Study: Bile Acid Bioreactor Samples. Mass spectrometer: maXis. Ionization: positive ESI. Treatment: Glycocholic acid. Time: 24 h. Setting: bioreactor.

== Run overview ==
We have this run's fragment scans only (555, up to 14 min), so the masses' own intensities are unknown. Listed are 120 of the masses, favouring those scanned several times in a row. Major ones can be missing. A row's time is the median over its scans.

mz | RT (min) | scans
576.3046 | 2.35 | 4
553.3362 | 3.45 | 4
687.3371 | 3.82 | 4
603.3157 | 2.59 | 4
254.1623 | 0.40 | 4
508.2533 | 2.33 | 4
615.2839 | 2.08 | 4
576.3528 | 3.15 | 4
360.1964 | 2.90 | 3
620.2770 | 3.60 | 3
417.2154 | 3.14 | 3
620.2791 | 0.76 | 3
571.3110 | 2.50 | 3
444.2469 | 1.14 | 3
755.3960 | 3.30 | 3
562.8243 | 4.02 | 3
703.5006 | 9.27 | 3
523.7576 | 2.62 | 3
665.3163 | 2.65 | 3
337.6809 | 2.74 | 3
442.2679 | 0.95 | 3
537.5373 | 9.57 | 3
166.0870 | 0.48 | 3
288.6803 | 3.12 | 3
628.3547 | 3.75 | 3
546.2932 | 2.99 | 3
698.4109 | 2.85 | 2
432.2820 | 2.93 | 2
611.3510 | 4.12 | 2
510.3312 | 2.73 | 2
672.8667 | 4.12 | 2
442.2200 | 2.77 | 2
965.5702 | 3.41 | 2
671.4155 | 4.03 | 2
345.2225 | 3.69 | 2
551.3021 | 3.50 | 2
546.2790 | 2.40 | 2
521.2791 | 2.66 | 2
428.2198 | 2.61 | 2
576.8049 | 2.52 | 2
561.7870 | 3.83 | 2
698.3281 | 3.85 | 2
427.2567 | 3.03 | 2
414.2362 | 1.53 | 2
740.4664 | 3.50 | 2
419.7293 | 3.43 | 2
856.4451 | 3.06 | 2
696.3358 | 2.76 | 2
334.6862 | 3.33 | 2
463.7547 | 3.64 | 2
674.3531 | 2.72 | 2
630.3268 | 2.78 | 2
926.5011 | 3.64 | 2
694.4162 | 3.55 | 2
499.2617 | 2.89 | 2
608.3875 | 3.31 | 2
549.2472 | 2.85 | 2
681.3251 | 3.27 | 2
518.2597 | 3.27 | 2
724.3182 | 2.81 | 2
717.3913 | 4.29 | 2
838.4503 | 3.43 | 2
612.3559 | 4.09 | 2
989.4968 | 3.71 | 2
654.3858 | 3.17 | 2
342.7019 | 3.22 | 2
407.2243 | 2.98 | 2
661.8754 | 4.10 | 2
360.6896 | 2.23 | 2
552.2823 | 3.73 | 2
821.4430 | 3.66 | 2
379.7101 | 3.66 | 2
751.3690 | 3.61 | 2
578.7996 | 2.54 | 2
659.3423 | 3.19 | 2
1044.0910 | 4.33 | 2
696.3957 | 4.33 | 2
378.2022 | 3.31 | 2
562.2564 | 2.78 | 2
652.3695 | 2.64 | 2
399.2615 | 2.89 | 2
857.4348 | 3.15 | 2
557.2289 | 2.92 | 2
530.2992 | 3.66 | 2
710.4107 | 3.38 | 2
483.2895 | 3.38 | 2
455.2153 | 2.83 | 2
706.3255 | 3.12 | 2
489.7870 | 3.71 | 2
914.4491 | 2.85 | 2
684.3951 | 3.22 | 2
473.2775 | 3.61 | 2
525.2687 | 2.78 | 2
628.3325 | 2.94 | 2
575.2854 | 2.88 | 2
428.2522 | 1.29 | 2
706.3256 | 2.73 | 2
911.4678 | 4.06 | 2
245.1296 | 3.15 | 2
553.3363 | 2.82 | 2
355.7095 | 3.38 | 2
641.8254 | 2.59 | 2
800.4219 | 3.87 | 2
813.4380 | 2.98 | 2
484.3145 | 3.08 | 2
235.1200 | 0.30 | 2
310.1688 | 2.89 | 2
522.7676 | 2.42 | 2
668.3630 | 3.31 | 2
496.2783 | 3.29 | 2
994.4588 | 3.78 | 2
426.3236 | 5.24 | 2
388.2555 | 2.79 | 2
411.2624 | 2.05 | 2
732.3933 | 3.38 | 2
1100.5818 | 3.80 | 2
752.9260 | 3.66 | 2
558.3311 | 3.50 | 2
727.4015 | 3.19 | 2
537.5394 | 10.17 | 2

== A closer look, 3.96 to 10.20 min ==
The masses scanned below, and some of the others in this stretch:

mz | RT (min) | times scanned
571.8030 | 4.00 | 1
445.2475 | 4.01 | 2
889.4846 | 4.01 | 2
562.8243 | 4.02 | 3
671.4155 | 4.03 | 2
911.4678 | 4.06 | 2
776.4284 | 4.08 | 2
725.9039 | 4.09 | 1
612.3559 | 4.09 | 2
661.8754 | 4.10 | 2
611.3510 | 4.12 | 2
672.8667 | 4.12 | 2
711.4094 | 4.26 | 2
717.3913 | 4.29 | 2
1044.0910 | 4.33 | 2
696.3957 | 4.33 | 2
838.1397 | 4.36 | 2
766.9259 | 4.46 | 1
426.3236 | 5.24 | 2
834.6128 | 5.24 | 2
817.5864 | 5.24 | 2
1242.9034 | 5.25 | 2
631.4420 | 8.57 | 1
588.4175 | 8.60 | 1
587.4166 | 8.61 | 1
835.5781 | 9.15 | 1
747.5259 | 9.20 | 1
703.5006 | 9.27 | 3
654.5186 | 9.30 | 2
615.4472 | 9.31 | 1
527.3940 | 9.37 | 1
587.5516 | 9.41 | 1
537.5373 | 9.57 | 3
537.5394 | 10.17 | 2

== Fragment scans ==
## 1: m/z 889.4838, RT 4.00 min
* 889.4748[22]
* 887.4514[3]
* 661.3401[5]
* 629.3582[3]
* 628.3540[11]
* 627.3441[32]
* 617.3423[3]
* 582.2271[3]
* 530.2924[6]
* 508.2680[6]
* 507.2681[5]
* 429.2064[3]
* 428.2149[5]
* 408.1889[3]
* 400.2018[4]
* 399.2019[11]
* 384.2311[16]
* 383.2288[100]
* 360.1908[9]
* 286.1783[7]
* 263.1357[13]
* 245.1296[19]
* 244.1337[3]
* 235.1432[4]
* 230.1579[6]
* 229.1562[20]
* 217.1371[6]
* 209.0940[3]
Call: Tentatively CCC(C)C(NC(=O)C1CCCN1C(=O)CNC(=O)C1CCCN1C(=O)C(Cc1ccccc1)NC(=O)C1CCCN1C(=O)C(Cc1ccc(O)cc1)NC(=O)C(N)C(C)C)C(=O)O or a related isomer (C46H64N8O10, [M+H]+). Class: Carboxylic acids and derivatives.
Ranked candidates for C46H64N8O10 [M+H]+:
- 38% CCC(C)C(NC(=O)C1CCCN1C(=O)CNC(=O)C1CCCN1C(=O)C(Cc1ccccc1)NC(=O)C1CCCN1C(=O)C(Cc1ccc(O)cc1)NC(=O)C(N)C(C)C)C(=O)O
- 62% other

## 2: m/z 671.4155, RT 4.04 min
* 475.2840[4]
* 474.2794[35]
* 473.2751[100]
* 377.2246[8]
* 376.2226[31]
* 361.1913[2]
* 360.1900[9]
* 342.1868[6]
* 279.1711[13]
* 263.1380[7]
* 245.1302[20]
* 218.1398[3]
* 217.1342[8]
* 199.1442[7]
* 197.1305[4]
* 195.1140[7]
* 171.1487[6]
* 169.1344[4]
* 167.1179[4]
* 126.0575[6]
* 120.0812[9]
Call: Tentatively CC(C)CC(NC(=O)C(Cc1ccccc1)NC(=O)C1CCCN1C(=O)C1CCCN1C(=O)C(NC(=O)C(N)C(C)C)C(C)C)C(=O)O or a related isomer (C35H54N6O7, [M+H]+). Class: Polypeptides.
Peak formulas, by exact mass:
- 120.0812 C8H10N+
- 167.1179 C9H15N2O+
- 169.1344 C9H17N2O+
- 171.1487 C9H19N2O+
- 195.1140 C10H15N2O2+
- 199.1442 C10H19N2O2+
- 217.1342 C13H17N2O+
- 263.1380 C14H19N2O3+
- 342.1868 C24H24NO+

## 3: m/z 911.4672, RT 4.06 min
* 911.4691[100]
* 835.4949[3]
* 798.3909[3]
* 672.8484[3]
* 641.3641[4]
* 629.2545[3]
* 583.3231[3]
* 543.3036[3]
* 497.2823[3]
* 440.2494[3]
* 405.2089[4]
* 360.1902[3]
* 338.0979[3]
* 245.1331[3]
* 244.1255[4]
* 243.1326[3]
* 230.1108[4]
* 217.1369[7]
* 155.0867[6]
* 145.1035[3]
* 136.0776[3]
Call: Elutes with scan 1, and together they fit one molecule, C46H64N8O10, as [M+H]+ there and [M+Na]+ here. Tentatively CCC(C)C(NC(=O)C1CCCN1C(=O)CNC(=O)C1CCCN1C(=O)C(Cc1ccccc1)NC(=O)C1CCCN1C(=O)C(Cc1ccc(O)cc1)NC(=O)C(N)C(C)C)C(=O)O or a related isomer (C46H64N8O10, [M+Na]+). Class: Carboxylic acids and derivatives. This ion alone may not settle the call.

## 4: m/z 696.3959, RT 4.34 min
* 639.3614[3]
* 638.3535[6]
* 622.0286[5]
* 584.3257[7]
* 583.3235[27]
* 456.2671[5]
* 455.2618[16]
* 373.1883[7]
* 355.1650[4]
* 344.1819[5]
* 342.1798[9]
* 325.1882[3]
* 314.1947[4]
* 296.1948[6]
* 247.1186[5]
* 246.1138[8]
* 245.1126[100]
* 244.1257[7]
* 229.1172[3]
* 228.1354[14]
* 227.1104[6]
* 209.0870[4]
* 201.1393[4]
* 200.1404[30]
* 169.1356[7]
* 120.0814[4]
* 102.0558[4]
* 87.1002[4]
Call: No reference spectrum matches. Formula: undetermined.

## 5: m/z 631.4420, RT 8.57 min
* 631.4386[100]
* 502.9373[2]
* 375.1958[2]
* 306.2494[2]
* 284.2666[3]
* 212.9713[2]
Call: Ion formula probably C32H64NaO10+. This ion alone may not settle the call.

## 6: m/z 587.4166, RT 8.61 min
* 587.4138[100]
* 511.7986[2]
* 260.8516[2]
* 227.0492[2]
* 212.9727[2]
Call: The ion is C30H60NaO9+. This ion alone may not settle the call.

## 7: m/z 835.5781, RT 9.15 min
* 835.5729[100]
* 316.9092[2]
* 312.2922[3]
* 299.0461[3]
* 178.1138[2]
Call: Ion formula probably C42H84NaO14+. This ion alone may not settle the call.

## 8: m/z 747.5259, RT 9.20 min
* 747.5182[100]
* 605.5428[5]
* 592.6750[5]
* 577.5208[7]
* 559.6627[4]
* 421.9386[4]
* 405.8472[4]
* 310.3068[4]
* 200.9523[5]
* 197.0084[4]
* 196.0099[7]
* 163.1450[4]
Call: Ion formula probably C38H76NaO12+. A better scan would help confirm this.

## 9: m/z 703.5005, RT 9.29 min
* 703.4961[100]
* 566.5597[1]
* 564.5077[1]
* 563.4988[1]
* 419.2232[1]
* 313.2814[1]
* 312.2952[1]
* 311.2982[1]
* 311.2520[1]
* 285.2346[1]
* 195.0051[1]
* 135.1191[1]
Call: The ion is C36H72NaO11+. This ion alone may not settle the call.

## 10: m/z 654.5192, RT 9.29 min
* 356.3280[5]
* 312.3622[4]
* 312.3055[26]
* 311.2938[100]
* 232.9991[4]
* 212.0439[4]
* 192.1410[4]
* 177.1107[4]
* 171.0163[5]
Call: Tentatively CCCCCCCCCCCCCCCCCC(=O)OCCOCCOCCOCCOCCOCCOCCOCCO or a related isomer (C34H68O10, [M+NH4]+).
Peak formulas, by exact mass:
- 311.2938 C20H39O2+
- 312.3622 C21H46N+

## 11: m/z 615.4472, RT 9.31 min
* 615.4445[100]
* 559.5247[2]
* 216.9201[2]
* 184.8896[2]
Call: The ion is C32H64NaO9+. This ion alone may not settle the call.

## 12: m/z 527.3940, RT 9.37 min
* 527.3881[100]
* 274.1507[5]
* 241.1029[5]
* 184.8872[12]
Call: The ion is C28H56NaO7+. This ion alone may not settle the call.

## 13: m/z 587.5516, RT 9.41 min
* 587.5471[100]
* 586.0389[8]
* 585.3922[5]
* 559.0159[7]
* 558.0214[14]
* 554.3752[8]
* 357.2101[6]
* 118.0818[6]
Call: Ion formula probably C36H72N2NaO2+. This ion alone may not settle the call.

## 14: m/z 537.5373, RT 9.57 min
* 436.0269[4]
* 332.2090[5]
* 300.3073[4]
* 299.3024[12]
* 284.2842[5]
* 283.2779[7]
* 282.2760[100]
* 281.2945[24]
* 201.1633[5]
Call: Tentatively N-[2-(hexadecanoylamino)ethyl]hexadecanamide, CCCCCCCCCCCCCCCC(=O)NCCNC(=O)CCCCCCCCCCCCCCC or a related isomer (C34H68N2O2, [M+H]+). Class: Fatty Acyls.
Peak formulas, by exact mass:
- 201.1633 C15H21+
- 281.2945 C18H37N2+
- 282.2760 C18H36NO+
- 299.3024 C18H39N2O+

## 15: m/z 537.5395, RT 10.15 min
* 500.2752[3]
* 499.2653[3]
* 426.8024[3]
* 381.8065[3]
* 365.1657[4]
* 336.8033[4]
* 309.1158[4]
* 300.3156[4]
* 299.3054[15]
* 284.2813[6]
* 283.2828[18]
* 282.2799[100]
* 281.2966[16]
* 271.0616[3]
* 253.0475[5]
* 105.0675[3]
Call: Tentatively N-[2-(hexadecanoylamino)ethyl]hexadecanamide, CCCCCCCCCCCCCCCC(=O)NCCNC(=O)CCCCCCCCCCCCCCC or a related isomer (C34H68N2O2, [M+H]+). Class: Fatty Acyls.
Peak formulas, by exact mass:
- 281.2966 C18H37N2+
- 282.2799 C18H36NO+
- 299.3054 C18H39N2O+

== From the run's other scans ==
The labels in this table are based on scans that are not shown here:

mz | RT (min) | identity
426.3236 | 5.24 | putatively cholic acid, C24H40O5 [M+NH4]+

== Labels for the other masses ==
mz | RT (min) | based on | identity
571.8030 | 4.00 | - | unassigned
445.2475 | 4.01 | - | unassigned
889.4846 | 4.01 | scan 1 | tentatively CCC(C)C(NC(=O)C1CCCN1C(=O)CNC(=O)C1CCCN1C(=O)C(Cc1ccccc1)NC(=O)C1CCCN1C(=O)C(Cc1ccc(O)cc1)NC(=O)C(N)C(C)C)C(=O)O or an isomer, C46H64N8O10 [M+H]+
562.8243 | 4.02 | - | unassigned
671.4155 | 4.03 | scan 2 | tentatively CC(C)CC(NC(=O)C(Cc1ccccc1)NC(=O)C1CCCN1C(=O)C1CCCN1C(=O)C(NC(=O)C(N)C(C)C)C(C)C)C(=O)O or an isomer, C35H54N6O7 [M+H]+
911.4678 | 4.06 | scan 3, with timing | probably [M+Na]+ of the molecule that gives 889.4846 (C46H64N8O10)
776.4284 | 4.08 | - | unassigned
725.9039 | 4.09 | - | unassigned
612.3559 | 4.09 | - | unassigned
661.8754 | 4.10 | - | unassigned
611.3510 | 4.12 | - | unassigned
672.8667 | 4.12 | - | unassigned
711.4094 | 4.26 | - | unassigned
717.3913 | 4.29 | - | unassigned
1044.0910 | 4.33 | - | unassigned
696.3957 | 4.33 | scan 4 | unassigned
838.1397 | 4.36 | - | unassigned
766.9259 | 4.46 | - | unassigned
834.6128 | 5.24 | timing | probably [2M+NH4]+ of the molecule that gives 426.3236 (putatively cholic acid)
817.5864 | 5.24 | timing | probably [2M+H]+ of the molecule that gives 426.3236 (putatively cholic acid)
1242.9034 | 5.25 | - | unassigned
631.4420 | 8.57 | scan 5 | tentatively C32H64NaO10+
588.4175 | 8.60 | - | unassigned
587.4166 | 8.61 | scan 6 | probably C30H60NaO9+
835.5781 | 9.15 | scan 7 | tentatively C42H84NaO14+
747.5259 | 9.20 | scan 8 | tentatively C38H76NaO12+
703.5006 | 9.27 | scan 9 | probably C36H72NaO11+
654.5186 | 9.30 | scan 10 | tentatively CCCCCCCCCCCCCCCCCC(=O)OCCOCCOCCOCCOCCOCCOCCOCCO or an isomer, C34H68O10 [M+NH4]+, usually a lab contaminant
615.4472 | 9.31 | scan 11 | probably C32H64NaO9+
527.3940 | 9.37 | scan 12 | probably C28H56NaO7+
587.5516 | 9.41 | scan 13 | tentatively C36H72N2NaO2+
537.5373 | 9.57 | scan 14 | tentatively N-[2-(hexadecanoylamino)ethyl]hexadecanamide or an isomer, C34H68N2O2 [M+H]+, usually a lab contaminant
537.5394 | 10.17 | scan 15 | tentatively N-[2-(hexadecanoylamino)ethyl]hexadecanamide or an isomer, C34H68N2O2 [M+H]+, usually a lab contaminant

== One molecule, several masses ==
- At 4.01 min, 2 masses probably come from one molecule, tentatively CCC(C)C(NC(=O)C1CCCN1C(=O)CNC(=O)C1CCCN1C(=O)C(Cc1ccccc1)NC(=O)C1CCCN1C(=O)C(Cc1ccc(O)cc1)NC(=O)C(N)C(C)C)C(=O)O or an isomer (C46H64N8O10): 889.4846 [M+H]+ and 911.4678 [M+Na]+.
- At 5.24 min, 3 masses probably come from one molecule, putatively cholic acid (C24H40O5): 426.3236 [M+NH4]+, 817.5864 [2M+H]+ and 834.6128 [2M+NH4]+.